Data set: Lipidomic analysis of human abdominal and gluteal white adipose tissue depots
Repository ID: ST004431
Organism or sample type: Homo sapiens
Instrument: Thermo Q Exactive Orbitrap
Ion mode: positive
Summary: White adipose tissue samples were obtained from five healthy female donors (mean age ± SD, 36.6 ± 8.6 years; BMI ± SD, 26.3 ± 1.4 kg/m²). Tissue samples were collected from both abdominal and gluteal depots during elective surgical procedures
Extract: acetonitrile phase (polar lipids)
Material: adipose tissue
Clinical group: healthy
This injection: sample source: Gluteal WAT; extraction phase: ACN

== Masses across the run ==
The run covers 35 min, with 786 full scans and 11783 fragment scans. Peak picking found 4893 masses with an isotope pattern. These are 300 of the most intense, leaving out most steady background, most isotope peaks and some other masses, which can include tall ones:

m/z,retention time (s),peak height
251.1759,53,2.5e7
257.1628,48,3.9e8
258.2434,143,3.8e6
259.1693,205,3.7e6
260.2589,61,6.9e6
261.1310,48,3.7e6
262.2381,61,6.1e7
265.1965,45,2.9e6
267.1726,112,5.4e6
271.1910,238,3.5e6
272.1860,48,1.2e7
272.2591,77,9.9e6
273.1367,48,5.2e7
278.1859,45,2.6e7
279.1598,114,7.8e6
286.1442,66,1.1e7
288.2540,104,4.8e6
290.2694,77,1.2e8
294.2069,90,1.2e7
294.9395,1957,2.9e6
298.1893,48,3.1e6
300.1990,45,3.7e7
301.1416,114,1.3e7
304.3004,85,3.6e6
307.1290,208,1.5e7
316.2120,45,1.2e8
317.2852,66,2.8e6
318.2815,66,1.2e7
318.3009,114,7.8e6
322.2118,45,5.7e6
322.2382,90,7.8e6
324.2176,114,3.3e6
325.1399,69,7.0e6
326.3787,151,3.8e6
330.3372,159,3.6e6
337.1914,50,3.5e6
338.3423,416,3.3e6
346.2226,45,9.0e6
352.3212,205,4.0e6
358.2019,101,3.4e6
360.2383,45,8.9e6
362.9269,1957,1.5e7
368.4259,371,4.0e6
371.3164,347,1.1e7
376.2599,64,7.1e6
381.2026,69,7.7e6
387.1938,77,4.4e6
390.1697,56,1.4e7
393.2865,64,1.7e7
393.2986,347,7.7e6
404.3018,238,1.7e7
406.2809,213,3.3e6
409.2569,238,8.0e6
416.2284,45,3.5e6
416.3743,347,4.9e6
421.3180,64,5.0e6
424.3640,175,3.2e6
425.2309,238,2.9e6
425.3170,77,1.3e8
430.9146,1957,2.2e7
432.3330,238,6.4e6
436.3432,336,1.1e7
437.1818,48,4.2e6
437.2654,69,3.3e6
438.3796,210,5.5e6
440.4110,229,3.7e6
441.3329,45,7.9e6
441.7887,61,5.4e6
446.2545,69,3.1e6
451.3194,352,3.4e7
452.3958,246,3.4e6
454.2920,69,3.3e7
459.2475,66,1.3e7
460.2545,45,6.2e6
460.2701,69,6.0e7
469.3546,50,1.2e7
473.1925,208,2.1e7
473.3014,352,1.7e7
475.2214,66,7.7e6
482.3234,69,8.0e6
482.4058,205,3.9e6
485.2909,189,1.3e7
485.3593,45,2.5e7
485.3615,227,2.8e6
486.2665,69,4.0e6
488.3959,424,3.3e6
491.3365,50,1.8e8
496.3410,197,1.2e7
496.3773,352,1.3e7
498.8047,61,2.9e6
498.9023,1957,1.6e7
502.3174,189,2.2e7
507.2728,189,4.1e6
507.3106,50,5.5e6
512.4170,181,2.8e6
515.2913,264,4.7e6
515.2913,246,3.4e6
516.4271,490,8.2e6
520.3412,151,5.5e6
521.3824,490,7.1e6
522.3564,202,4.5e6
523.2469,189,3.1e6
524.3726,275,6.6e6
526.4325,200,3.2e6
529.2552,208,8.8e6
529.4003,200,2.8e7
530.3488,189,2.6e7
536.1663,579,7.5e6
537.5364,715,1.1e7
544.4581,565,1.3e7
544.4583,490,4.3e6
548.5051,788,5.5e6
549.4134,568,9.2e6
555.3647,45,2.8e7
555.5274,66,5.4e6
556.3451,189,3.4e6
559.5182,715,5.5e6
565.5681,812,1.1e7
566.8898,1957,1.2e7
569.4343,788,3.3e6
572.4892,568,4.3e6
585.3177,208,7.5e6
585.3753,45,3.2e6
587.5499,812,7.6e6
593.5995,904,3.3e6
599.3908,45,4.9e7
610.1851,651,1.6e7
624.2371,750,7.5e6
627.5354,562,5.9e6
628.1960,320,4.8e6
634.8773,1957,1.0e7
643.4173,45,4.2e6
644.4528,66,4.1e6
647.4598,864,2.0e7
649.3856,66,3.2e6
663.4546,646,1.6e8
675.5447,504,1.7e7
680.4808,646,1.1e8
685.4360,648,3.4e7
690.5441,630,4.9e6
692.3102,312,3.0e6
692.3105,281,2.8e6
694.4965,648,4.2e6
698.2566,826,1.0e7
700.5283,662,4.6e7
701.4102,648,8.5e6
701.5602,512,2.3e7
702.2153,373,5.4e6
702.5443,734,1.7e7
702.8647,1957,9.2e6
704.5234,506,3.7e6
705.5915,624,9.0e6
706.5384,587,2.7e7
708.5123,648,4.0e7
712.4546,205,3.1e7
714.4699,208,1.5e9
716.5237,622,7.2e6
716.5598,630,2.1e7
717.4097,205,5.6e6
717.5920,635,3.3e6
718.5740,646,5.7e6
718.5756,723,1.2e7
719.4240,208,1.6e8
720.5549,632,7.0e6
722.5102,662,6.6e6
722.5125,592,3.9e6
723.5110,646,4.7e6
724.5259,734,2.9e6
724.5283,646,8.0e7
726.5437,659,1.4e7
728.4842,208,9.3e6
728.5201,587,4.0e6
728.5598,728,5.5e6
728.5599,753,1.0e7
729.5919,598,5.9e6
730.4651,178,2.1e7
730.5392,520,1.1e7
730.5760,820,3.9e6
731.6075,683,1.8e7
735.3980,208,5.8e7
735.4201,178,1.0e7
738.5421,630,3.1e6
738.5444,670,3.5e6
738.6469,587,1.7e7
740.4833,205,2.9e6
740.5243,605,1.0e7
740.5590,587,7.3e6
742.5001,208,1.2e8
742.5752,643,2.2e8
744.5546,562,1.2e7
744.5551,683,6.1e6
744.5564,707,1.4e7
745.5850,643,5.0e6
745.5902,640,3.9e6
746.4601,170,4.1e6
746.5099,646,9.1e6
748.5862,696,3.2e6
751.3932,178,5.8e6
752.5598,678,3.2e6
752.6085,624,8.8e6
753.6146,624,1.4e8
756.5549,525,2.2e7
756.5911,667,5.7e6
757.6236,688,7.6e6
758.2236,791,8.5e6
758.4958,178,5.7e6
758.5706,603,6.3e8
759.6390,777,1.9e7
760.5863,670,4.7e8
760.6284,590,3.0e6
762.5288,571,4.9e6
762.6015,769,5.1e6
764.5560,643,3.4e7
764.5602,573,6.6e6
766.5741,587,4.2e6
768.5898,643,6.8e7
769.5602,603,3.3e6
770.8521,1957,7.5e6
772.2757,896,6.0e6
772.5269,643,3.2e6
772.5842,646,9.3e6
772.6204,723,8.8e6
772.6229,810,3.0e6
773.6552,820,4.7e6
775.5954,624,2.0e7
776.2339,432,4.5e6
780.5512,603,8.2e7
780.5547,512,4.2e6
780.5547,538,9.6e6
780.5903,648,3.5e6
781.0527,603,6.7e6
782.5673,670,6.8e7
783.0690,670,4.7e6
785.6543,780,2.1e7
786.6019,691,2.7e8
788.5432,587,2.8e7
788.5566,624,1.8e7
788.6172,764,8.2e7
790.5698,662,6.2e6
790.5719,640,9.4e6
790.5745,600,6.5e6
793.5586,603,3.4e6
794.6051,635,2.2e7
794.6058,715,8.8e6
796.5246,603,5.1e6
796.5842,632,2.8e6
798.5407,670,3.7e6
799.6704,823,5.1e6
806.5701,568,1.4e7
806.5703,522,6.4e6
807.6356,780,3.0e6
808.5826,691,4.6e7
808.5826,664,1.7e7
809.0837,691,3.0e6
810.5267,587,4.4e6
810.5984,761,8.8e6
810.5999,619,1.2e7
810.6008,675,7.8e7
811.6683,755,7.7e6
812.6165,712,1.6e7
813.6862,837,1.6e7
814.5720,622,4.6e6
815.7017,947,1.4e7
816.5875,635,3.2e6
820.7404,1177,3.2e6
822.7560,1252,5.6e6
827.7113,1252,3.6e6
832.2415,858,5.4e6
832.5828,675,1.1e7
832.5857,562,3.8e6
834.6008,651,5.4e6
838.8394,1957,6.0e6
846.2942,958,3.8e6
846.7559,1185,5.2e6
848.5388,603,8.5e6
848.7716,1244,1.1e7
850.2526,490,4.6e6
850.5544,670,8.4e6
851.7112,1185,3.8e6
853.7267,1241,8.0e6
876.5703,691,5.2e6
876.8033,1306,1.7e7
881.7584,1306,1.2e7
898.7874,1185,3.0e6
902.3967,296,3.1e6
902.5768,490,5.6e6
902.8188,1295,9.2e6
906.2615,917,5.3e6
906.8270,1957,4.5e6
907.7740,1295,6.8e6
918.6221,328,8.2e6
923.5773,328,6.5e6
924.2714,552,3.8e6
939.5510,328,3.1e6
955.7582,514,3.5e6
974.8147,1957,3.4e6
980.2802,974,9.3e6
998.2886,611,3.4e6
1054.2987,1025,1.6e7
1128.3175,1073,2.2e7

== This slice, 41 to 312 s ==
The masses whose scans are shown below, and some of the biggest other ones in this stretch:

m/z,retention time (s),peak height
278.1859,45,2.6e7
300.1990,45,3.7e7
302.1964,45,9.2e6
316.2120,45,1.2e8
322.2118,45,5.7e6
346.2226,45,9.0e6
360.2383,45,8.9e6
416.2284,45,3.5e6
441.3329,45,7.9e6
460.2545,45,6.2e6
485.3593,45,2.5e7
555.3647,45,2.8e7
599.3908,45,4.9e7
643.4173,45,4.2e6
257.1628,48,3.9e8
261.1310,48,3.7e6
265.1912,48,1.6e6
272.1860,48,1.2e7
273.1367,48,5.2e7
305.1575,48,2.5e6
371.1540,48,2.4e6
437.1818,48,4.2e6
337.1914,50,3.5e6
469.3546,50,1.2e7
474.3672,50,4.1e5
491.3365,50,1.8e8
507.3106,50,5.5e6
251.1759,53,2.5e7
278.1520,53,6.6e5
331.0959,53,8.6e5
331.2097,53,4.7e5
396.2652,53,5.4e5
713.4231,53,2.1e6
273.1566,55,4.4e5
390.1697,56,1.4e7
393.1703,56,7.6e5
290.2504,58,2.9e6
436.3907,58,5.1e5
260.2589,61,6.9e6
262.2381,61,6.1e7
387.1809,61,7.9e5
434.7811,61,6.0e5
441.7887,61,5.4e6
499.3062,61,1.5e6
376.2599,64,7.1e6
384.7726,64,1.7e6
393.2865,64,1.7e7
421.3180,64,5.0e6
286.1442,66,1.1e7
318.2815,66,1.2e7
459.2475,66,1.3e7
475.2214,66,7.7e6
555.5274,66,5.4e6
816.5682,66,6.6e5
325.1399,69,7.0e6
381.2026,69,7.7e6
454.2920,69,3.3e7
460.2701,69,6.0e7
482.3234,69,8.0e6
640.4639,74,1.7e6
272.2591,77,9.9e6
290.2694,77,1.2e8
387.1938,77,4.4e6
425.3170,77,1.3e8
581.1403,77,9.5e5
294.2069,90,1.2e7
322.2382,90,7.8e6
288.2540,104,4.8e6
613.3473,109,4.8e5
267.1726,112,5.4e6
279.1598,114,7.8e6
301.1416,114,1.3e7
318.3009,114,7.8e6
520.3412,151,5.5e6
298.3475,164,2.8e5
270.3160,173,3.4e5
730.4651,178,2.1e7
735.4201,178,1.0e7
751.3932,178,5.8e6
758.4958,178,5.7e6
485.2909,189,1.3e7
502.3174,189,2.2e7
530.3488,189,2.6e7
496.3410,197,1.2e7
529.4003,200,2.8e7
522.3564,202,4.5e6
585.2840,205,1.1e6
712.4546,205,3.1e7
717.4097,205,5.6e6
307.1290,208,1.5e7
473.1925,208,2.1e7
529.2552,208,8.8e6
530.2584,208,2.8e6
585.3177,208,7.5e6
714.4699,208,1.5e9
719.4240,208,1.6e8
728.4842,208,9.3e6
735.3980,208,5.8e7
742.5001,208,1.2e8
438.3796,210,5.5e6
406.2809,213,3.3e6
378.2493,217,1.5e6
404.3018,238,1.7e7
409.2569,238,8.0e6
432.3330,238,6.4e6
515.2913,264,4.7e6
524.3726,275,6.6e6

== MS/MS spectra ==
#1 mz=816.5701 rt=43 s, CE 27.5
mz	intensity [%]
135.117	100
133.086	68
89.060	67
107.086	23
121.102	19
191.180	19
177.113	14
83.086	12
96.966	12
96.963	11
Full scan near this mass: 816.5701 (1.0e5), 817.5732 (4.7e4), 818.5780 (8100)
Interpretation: Ion formula probably C40H82NO15+. The call may need more than this one scan. Estimated probability 0.83.
Structure candidates for C40H78O15 [M+NH4]+, most likely first: CCCCCCCC(=O)OCCOCCOCCOCCOCCOCCOCCOCCOCCOCCOCCOCCOC(=O)CCCCCCC 0.31; CCCCCCCCCC(=O)OCCOCCOCCOCCOCCOCCOCCOCCOCCOCCOCCOCCOC(=O)CCCCC 0.08; CCCCC(CC)C(=O)OCCOCCOCCOCCOCCOCCOCCOCCOCCOCCOCCOCCOC(=O)C(CC)CCCC 0.08; CCCCCCCC(=O)OCCOCCOCCOCCOCCOCCOCCOCCOCCOCCOCCOCCOC(=O)C(CC)CCCC 0.06; other 0.47

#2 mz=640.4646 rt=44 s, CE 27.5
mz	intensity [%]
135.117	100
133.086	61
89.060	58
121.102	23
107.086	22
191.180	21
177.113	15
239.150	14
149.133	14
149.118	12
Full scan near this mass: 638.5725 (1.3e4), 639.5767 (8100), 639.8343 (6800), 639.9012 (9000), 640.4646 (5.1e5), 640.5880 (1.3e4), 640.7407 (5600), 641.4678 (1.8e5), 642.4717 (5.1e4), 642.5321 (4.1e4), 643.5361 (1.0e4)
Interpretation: Ion formula probably C32H66NO11+. The call may need more than this one scan. Estimated probability 0.79.

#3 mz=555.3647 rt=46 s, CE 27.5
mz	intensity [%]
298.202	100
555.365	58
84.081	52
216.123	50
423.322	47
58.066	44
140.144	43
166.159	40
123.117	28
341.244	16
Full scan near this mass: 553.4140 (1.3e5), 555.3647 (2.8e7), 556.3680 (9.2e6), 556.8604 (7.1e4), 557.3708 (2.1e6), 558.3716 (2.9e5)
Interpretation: Assigned product ions: 423.322 C24H43N2O4+, 298.202 C16H28NO4+, 216.123 C10H18NO4+, 140.144 C9H18N+, 84.081 C5H10N+, 58.066 C3H8N+. C29H51N2O8+; most likely C29H50N2O8 as [M+H]+. No structure assigned. Estimated probability 0.90.

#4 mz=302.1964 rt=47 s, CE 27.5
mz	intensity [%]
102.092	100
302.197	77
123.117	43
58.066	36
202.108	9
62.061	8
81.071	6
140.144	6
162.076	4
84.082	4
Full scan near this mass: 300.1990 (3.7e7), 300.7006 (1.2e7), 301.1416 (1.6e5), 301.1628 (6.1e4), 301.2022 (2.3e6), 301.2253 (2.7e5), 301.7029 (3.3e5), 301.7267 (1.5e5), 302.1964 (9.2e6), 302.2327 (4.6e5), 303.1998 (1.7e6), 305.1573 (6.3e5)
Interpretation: Assigned ions: 202.108 C9H16NO4+, 123.117 C9H15+, 102.092 C5H12NO+, 58.066 C3H8N+. [M+H]+ of C15H27NO5; a weak lead is CC1(C)CC(OC(=O)CCC(=O)O)CC(C)(C)N1CCO or something close to it. Estimated probability 0.50.

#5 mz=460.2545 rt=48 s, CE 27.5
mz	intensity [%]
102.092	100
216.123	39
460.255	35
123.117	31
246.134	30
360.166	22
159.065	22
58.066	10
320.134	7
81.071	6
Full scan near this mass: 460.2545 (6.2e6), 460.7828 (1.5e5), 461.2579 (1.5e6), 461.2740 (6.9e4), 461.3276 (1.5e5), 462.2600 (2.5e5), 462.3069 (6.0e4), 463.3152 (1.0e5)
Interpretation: Ranked ion formulas (unconfirmed): C22H38NO9+, score 0.82. Assuming C22H38NO9+: fragments: 216.123 C10H18NO4+, 123.117 C9H15+.

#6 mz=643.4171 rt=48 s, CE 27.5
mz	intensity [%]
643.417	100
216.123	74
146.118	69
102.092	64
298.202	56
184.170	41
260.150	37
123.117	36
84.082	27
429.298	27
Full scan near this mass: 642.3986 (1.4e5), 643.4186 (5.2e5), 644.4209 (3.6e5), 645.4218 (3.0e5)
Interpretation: Ion formula probably C33H59N2O10+. Estimated probability 0.59.

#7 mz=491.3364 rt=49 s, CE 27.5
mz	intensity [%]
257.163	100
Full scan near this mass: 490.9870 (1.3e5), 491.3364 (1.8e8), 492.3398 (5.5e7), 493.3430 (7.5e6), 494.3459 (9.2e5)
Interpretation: Ion formula probably C28H44N4NaO2+. Estimated probability 0.83.

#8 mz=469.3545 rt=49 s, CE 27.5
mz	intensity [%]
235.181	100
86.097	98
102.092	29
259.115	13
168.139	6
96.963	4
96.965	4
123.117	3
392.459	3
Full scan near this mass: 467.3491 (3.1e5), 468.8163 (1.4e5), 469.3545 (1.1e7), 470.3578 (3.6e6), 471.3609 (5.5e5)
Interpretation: Comes out with scan 7, and together they fit one molecule, C28H44N4O2, as [M+Na]+ there and [M+H]+ here. So this ion is probably C28H45N4O2+.

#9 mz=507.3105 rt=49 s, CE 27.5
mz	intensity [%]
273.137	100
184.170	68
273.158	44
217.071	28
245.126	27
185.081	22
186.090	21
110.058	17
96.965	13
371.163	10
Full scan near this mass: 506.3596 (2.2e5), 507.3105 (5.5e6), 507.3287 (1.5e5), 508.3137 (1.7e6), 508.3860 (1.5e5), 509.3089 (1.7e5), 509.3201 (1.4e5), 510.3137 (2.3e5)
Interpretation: Elutes with scan 7, and the two masses fit one molecule, C28H44N4O2, as [M+Na]+ there and [M+K]+ here. The ion is then C28H44KN4O2+.

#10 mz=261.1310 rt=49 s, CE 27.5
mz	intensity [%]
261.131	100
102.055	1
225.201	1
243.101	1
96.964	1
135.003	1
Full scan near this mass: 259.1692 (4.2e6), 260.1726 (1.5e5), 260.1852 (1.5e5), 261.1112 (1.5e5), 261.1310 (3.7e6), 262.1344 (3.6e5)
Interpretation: Ion formula probably C10H22NaO6+. A better scan would help confirm this.

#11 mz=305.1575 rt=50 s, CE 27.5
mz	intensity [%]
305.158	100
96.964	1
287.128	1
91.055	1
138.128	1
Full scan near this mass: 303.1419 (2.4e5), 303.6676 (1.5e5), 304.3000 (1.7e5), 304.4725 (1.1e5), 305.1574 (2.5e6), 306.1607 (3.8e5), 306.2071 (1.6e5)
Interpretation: Composition C12H26NaO7+; not identified further. Another ion of the same compound would help confirm this.

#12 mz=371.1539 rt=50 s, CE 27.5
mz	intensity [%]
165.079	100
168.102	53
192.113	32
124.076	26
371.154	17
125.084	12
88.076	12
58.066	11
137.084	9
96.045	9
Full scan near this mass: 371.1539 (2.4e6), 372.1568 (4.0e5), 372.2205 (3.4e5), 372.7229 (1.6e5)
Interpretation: Ranked ion formulas (unconfirmed): C19H23N4O2S+, score 0.24. Small ions: 124.076 C7H10NO+, 96.045 C5H6NO+, 88.076 C4H10NO+.

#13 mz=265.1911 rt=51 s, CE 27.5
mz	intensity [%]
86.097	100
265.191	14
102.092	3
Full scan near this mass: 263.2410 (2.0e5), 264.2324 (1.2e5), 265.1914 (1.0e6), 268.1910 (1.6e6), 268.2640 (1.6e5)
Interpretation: Ranked ion formulas (unconfirmed): C15H25N2O2+, score 0.83. Top candidate: [M+H]+ of C15H24N2O2. Small ions: 86.097 C5H12N+.

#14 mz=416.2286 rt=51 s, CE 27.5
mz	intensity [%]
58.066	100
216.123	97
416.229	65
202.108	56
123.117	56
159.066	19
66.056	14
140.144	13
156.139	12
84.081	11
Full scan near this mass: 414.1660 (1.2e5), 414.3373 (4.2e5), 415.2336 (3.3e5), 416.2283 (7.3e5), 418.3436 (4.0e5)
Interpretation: C20H34NO8+; most likely C20H33NO8 as [M+H]+. No structure assigned. A better scan would help confirm this. Estimated probability 0.89.

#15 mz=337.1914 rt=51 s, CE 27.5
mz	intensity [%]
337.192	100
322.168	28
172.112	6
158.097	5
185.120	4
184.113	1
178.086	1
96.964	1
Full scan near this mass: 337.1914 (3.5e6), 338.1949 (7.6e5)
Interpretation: Assigned product ions: 184.113 C13H14N+, 172.112 C12H14N+, 158.097 C11H12N+. Ion formula probably C21H25N2O2+. Estimated probability 0.79.

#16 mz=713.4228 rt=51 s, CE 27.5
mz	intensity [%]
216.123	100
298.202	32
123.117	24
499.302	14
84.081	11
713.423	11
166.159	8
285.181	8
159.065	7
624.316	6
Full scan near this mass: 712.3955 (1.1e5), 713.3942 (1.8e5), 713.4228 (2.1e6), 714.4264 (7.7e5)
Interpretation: C34H62N2NaO12+; most likely C17H31NO6 as [2M+Na]+. No structure assigned. Another ion of the same compound would help confirm this. Estimated probability 0.85.

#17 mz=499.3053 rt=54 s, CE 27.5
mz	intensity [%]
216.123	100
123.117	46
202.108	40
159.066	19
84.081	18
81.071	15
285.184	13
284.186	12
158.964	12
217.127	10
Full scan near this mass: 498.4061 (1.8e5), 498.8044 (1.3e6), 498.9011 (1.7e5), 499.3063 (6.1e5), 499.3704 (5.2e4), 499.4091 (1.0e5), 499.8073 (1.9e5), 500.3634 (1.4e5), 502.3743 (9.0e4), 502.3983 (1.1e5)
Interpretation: Small ions: 123.117 C9H15+, 84.081 C5H10N+, 81.071 C6H9+.

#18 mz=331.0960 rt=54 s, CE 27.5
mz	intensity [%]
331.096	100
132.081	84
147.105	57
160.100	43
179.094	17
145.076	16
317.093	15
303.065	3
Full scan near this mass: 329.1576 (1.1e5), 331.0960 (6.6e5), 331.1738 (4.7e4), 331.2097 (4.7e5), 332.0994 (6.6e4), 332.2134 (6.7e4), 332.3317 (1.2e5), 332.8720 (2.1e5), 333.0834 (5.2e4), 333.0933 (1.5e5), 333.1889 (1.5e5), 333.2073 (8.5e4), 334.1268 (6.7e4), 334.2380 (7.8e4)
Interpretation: Ranked ion formulas (unconfirmed): C16H16ClN4O2+, score 0.58; C13H19N2O6S+, score 0.12. Top candidate: [M+H]+ of C16H15ClN4O2. Small ions: 145.076 C9H9N2+, 132.081 C9H10N+.

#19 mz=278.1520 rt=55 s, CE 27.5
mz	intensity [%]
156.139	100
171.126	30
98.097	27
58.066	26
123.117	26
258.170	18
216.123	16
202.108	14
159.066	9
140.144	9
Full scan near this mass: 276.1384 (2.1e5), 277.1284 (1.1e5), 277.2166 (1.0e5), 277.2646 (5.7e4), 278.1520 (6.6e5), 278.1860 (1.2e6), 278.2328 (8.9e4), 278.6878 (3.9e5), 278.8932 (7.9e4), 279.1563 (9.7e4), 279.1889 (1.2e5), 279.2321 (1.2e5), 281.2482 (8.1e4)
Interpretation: Ranked ion formulas (unconfirmed): C12H25NO4P+, score 0.75. Small ions: 156.139 C9H18NO+, 140.144 C9H18N+, 123.117 C9H15+, 98.097 C6H12N+. The spectrum may be mixed.

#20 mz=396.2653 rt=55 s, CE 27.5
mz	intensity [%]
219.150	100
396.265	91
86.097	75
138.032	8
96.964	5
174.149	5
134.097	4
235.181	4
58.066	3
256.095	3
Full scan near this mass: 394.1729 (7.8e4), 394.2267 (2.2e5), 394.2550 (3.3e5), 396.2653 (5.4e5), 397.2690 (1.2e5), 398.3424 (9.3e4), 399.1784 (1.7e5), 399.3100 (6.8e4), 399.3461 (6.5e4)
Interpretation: [M]+ of C24H34N3O2; best candidate, uncertain: bis[2-(2,6-dimethylanilino)-2-oxoethyl]-diethylazanium, CC[N+](CC)(CC(=O)Nc1c(C)cccc1C)CC(=O)Nc1c(C)cccc1C. Estimated probability 0.61.
Structure candidates for C24H34N3O2 [M]+, most likely first: bis[2-(2,6-dimethylanilino)-2-oxoethyl]-diethylazanium, CC[N+](CC)(CC(=O)Nc1c(C)cccc1C)CC(=O)Nc1c(C)cccc1C 0.61; other 0.39

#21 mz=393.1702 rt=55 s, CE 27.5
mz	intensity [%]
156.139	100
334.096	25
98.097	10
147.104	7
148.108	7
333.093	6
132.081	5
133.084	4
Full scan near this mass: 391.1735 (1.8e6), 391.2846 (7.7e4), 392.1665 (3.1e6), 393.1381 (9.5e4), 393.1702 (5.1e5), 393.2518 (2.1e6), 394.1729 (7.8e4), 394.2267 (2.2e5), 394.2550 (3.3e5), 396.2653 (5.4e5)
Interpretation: Small ions: 156.139 C9H18NO+, 98.097 C6H12N+. The spectrum may be mixed.

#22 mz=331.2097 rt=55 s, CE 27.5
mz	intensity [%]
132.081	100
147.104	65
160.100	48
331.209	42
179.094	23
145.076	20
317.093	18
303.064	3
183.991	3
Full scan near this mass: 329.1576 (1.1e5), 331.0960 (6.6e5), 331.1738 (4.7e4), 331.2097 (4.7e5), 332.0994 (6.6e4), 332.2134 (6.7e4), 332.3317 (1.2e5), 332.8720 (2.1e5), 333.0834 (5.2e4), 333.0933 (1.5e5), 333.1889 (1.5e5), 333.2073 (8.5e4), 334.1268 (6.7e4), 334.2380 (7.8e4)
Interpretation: Composition C15H32NaO6+; not identified further. Another ion of the same compound would help confirm this. Some main peaks are unassigned, so the spectrum may be mixed. The spectrum may be mixed.

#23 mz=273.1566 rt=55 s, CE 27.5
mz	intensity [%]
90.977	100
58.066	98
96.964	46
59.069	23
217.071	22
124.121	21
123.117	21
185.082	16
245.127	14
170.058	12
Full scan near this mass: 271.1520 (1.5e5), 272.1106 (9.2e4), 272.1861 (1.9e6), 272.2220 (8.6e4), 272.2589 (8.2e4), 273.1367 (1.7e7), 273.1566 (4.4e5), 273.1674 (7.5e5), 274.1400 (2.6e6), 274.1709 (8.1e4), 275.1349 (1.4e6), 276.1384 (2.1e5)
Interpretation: Small ions: 123.117 C9H15+. The spectrum may be mixed.

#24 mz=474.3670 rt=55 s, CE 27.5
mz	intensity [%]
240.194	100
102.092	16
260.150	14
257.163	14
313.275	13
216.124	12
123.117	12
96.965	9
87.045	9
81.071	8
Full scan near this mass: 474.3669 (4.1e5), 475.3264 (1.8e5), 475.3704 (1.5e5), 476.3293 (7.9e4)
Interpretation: Small ions: 123.117 C9H15+, 102.092 C5H12NO+, 87.045 C4H7O2+, 81.071 C6H9+.

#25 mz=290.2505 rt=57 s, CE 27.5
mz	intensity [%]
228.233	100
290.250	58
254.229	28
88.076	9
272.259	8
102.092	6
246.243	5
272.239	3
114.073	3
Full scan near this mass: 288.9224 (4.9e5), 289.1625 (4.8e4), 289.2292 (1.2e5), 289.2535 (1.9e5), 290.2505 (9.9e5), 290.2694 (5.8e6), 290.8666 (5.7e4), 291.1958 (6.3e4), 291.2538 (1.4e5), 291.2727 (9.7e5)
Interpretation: Ion formula probably C16H34NO3+. What was isolated is the M+2 isotope of that ion. Estimated probability 0.61. The spectrum may be mixed.

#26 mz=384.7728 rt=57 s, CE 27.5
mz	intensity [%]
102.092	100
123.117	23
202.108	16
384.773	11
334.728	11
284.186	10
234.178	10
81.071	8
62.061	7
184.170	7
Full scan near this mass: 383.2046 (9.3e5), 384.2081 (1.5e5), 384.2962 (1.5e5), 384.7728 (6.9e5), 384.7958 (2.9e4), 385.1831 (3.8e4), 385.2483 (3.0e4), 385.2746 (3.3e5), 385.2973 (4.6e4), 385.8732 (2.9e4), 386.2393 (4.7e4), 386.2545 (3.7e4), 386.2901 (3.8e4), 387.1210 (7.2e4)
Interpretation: Reads as multiply charged ion. Another ion of the same compound would help confirm this. Estimated probability 0.90.

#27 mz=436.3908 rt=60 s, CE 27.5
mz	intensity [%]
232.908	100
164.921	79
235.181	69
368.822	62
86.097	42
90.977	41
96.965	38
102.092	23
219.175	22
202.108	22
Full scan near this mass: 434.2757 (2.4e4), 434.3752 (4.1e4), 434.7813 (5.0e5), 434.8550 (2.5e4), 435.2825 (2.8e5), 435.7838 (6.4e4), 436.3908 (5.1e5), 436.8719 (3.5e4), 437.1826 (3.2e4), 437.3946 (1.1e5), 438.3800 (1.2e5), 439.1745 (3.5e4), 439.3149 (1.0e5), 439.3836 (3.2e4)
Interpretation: Small ions: 102.092 C5H12NO+, 86.097 C5H12N+.

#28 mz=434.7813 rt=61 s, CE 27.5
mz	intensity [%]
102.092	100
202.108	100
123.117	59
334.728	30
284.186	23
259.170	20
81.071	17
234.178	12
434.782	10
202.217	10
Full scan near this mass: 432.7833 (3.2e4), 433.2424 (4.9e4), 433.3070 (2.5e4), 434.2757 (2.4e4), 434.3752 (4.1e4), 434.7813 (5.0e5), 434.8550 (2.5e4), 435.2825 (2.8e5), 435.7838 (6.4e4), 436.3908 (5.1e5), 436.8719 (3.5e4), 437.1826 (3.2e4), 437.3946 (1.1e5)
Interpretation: Small ions: 123.117 C9H15+, 102.092 C5H12NO+, 81.071 C6H9+.

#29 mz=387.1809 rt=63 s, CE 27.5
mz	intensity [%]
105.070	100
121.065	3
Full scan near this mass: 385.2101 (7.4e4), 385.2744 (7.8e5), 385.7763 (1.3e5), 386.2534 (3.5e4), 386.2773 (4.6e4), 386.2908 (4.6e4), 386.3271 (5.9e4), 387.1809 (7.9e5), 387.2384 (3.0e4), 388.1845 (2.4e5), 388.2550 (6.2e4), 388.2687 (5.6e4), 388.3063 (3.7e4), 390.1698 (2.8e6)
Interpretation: Composition C22H27O6+; not identified further. Estimated probability 0.99.

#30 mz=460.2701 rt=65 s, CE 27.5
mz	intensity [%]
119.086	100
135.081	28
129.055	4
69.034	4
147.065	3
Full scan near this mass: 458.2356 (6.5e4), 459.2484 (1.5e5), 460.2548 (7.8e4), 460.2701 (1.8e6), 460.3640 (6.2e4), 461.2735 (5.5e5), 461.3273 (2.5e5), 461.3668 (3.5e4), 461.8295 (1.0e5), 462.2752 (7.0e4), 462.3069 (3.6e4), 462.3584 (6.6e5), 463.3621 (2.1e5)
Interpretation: Level 4: C26H38NO6+.

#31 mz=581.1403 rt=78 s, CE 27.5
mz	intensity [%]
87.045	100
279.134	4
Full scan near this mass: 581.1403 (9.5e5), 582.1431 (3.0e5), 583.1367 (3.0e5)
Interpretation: Ion formula probably C23H26ClN6O10+. Estimated probability 0.72.

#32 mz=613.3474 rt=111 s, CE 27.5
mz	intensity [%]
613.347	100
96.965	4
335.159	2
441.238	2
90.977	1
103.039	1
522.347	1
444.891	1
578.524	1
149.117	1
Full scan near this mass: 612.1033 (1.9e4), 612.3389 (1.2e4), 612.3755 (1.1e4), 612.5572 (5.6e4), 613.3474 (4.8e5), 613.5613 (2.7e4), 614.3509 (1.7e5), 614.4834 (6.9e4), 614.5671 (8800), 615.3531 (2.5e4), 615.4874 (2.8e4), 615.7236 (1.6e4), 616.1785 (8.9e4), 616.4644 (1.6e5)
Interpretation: Small ions: 149.117 C7H17O3+, 103.039 C4H7O3+.

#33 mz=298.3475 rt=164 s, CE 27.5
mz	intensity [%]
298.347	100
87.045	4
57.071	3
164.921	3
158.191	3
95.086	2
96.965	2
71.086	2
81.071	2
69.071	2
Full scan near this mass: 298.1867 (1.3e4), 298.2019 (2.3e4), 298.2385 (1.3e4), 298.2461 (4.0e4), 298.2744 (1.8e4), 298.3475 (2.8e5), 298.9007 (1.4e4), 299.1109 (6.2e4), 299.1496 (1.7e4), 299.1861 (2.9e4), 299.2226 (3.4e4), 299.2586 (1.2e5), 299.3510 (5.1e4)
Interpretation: Ion formula probably C20H44N+.

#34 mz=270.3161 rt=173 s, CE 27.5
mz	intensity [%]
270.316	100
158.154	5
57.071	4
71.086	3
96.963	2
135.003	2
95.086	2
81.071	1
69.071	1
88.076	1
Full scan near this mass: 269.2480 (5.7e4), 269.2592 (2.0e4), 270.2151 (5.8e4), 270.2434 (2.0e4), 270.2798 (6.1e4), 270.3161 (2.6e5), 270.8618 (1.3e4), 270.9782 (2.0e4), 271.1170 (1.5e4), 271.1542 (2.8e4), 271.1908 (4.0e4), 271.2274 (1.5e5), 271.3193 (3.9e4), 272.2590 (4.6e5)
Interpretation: Fragments: 71.086 C5H11+, 69.071 C5H9+, 57.071 C4H9+. Ion formula probably C18H40N+. May be an in-source fragment.

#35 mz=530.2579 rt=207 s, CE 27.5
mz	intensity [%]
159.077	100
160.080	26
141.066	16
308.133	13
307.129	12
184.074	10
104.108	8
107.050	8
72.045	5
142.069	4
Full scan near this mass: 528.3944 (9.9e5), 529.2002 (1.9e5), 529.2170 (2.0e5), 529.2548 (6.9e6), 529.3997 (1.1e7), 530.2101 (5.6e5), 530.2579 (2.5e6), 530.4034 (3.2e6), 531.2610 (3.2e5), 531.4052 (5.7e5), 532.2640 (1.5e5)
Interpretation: C28H37N2O8+; most likely C28H36N2O8 as [M+H]+. No structure assigned. What was isolated is the M+1 isotope of that ion. Estimated probability 0.84. The spectrum may be mixed.

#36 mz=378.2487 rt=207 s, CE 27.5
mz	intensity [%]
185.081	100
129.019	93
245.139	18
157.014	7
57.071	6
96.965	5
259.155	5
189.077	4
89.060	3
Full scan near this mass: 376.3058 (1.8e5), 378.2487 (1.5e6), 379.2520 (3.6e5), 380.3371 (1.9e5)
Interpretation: Peaks explained: 245.139 C12H21O5+, 185.081 C9H13O4+, 157.014 C6H5O5+, 129.019 C5H5O4+. Likely Tributyl citrate, CCCCOC(=O)CC(O)(CC(=O)OCCCC)C(=O)OCCCC (C18H32O7, [M+NH4]+). Estimated probability 0.72. Likely class: Carboxylic acids and derivatives.
Structure candidates for C18H32O7 [M+NH4]+, most likely first: Tributyl citrate, CCCCOC(=O)CC(O)(CC(=O)OCCCC)C(=O)OCCCC 0.72; tris(2-methylpropyl) 2-hydroxypropane-1,2,3-tricarboxylate, CC(C)COC(=O)CC(O)(CC(=O)OCC(C)C)C(=O)OCC(C)C 0.05; dibutyl 2-(1-butylperoxyethenyl)-2-hydroxybutanedioate, C=C(OOCCCC)C(O)(CC(=O)OCCCC)C(=O)OCCCC 0.03; other 0.20

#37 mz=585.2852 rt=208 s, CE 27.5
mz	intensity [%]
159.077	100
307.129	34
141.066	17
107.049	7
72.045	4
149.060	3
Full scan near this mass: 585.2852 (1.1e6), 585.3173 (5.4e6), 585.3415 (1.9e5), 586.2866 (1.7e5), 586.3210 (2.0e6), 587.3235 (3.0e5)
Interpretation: Small ions: 159.077 C6H11N2O3+, 141.066 C6H9N2O2+, 107.049 C7H7O+. The spectrum may be mixed.

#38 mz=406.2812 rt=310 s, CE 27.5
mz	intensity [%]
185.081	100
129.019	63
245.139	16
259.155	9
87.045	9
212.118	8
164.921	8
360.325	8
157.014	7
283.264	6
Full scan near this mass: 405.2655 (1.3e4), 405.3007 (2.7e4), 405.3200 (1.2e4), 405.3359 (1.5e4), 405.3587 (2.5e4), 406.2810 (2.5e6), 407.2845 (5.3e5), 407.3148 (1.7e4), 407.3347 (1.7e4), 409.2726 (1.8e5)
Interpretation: [M+NH4]+ of C20H36O7; a weak lead is CCCCCCOC(=O)C(O)(CC(=O)OCCCC)CC(=O)OCCCC or something close to it. Estimated probability 0.52.
Structure candidates for C20H36O7 [M+NH4]+, most likely first: CCCCCCOC(=O)C(O)(CC(=O)OCCCC)CC(=O)OCCCC 0.41; CCCCCCOC(=O)CC(O)(CC(=O)OCCCC)C(=O)OCCCC (in silico) 0.07; other 0.52

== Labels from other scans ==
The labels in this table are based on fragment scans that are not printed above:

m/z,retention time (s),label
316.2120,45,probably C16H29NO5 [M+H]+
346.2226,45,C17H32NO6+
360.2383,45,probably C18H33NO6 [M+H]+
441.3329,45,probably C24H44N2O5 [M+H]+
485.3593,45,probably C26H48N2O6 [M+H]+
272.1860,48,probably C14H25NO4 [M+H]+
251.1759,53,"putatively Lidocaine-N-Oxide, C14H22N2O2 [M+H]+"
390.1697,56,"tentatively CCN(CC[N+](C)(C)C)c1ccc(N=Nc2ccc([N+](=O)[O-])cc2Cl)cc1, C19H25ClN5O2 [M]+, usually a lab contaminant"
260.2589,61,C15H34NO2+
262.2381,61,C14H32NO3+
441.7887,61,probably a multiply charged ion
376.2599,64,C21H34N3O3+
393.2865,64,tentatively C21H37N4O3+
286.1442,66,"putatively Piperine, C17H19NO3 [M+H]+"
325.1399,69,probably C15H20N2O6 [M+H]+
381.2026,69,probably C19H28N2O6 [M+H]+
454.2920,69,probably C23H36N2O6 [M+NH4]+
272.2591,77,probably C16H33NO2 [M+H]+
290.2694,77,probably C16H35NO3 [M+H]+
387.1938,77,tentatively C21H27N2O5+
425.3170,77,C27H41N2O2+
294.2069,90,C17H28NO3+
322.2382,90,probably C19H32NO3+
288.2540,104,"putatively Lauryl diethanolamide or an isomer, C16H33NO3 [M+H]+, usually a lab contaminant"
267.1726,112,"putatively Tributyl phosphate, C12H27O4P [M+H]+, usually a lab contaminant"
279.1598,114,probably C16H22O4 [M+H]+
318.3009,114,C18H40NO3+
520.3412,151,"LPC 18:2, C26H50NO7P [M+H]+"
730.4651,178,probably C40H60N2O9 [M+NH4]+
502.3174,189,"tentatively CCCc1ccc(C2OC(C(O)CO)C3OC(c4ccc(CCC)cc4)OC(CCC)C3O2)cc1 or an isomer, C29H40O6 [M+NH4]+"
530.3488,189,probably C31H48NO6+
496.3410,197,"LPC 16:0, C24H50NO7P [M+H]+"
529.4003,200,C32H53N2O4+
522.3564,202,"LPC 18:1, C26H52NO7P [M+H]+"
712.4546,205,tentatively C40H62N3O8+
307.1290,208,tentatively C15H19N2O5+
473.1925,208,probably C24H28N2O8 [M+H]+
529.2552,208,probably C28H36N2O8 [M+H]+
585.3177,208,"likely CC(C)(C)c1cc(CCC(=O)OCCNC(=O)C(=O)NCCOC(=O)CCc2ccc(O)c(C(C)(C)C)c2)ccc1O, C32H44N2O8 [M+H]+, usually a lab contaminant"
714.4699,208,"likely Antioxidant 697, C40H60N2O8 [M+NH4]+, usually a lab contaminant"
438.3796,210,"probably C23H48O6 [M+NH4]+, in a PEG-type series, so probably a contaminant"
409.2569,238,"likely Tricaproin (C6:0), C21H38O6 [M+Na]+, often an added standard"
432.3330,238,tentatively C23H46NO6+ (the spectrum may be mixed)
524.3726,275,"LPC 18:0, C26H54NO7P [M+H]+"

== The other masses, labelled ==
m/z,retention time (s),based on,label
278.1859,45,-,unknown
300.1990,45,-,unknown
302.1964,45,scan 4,"tentatively CC1(C)CC(OC(=O)CCC(=O)O)CC(C)(C)N1CCO or an isomer, C15H27NO5 [M+H]+, usually a lab contaminant"
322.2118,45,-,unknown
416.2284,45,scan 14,probably C20H33NO8 [M+H]+
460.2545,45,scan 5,unknown
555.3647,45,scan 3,probably C29H50N2O8 [M+H]+
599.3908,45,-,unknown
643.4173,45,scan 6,tentatively C33H59N2O10+
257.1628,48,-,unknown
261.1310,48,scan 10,tentatively C10H22NaO6+
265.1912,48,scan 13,unknown
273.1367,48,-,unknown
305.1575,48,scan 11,probably C12H26NaO7+
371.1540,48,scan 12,unknown
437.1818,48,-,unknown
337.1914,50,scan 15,tentatively C21H25N2O2+
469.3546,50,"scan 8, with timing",probably [M+H]+ of the molecule that gives 491.3365 (tentatively C28H44N4O2)
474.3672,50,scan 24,unknown
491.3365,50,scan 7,"tentatively C28H44N4NaO2+, which with 469.3546 and 507.3106 fits [M+Na]+ of C28H44N4O2"
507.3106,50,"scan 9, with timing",probably [M+K]+ of the molecule that gives 491.3365 (tentatively C28H44N4O2)
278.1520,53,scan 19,unknown
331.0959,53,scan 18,unknown
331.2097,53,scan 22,probably C15H32NaO6+ (the spectrum may be mixed)
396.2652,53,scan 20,"tentatively bis[2-(2,6-dimethylanilino)-2-oxoethyl]-diethylazanium, C24H34N3O2 [M]+"
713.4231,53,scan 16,probably C17H31NO6 [2M+Na]+
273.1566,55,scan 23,unknown
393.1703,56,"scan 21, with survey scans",probably an isotope peak of 390.1697
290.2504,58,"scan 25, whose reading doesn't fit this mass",unknown
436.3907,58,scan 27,unknown
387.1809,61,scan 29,C22H27O6+
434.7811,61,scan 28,unknown
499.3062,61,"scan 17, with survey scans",probably an isotope peak of 498.8047
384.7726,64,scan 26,probably a multiply charged ion
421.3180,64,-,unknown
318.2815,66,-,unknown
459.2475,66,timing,probably [M+Na]+ of the molecule that gives 454.2920 (C23H36N2O6)
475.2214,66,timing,probably [M+K]+ of the molecule that gives 454.2920 (C23H36N2O6)
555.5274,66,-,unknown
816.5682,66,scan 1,tentatively C40H82NO15+
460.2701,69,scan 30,C26H38NO6+
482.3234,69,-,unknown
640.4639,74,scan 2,"tentatively C32H66NO11+, in a PEG-type series, so probably a contaminant"
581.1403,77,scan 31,tentatively C23H26ClN6O10+
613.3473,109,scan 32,unknown
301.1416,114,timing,probably [M+Na]+ of the molecule that gives 279.1598 (C16H22O4)
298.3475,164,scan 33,tentatively C20H44N+
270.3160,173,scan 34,tentatively C18H40N+
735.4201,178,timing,probably [M+Na]+ of the molecule that gives 730.4651 (C40H60N2O9)
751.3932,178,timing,probably [M+K]+ of the molecule that gives 730.4651 (C40H60N2O9)
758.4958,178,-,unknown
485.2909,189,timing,probably [M+H]+ of the molecule that gives 502.3174 (C29H40O6)
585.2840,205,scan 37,unknown
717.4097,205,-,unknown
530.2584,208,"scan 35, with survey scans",probably an isotope peak of 529.2552
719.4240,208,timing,"probably [M+Na]+ of the molecule that gives 714.4699 (likely Antioxidant 697), usually a lab contaminant"
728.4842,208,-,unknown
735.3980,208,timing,"probably [M+K]+ of the molecule that gives 714.4699 (likely Antioxidant 697), usually a lab contaminant"
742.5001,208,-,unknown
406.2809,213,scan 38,"tentatively CCCCCCOC(=O)C(O)(CC(=O)OCCCC)CC(=O)OCCCC or an isomer, C20H36O7 [M+NH4]+, usually a lab contaminant"
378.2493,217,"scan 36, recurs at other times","likely Tributyl citrate, C18H32O7 [M+NH4]+, usually a lab contaminant (perhaps background, or a peak's tail)"
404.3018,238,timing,"probably [M+NH4]+ of the molecule that gives 409.2569 (likely Tricaproin (C6:0)), often an added standard"
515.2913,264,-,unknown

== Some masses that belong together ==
- At 50 s, 3 masses probably come from one molecule, C28H44N4O2: 491.3365 [M+Na]+, 469.3546 [M+H]+ and 507.3106 [M+K]+.
- At 69 s, 3 masses probably come from one molecule, C23H36N2O6: 454.2920 [M+NH4]+, 459.2475 [M+Na]+ and 475.2214 [M+K]+.
- At 114 s, 2 masses probably come from one molecule, C16H22O4: 279.1598 [M+H]+ and 301.1416 [M+Na]+.
- At 178 s, 3 masses probably come from one molecule, C40H60N2O9: 730.4651 [M+NH4]+, 735.4201 [M+Na]+ and 751.3932 [M+K]+.
- At 189 s, 2 masses probably come from one molecule, tentatively CCCc1ccc(C2OC(C(O)CO)C3OC(c4ccc(CCC)cc4)OC(CCC)C3O2)cc1 or an isomer (C29H40O6): 502.3174 [M+NH4]+ and 485.2909 [M+H]+.
- At 208 s, 3 masses probably come from one molecule, likely Antioxidant 697 (C40H60N2O8), usually a lab contaminant: 714.4699 [M+NH4]+, 719.4240 [M+Na]+ and 735.3980 [M+K]+.
- At 238 s, 2 masses probably come from one molecule, likely Tricaproin (C6:0) (C21H38O6), often an added standard: 409.2569 [M+Na]+ and 404.3018 [M+NH4]+.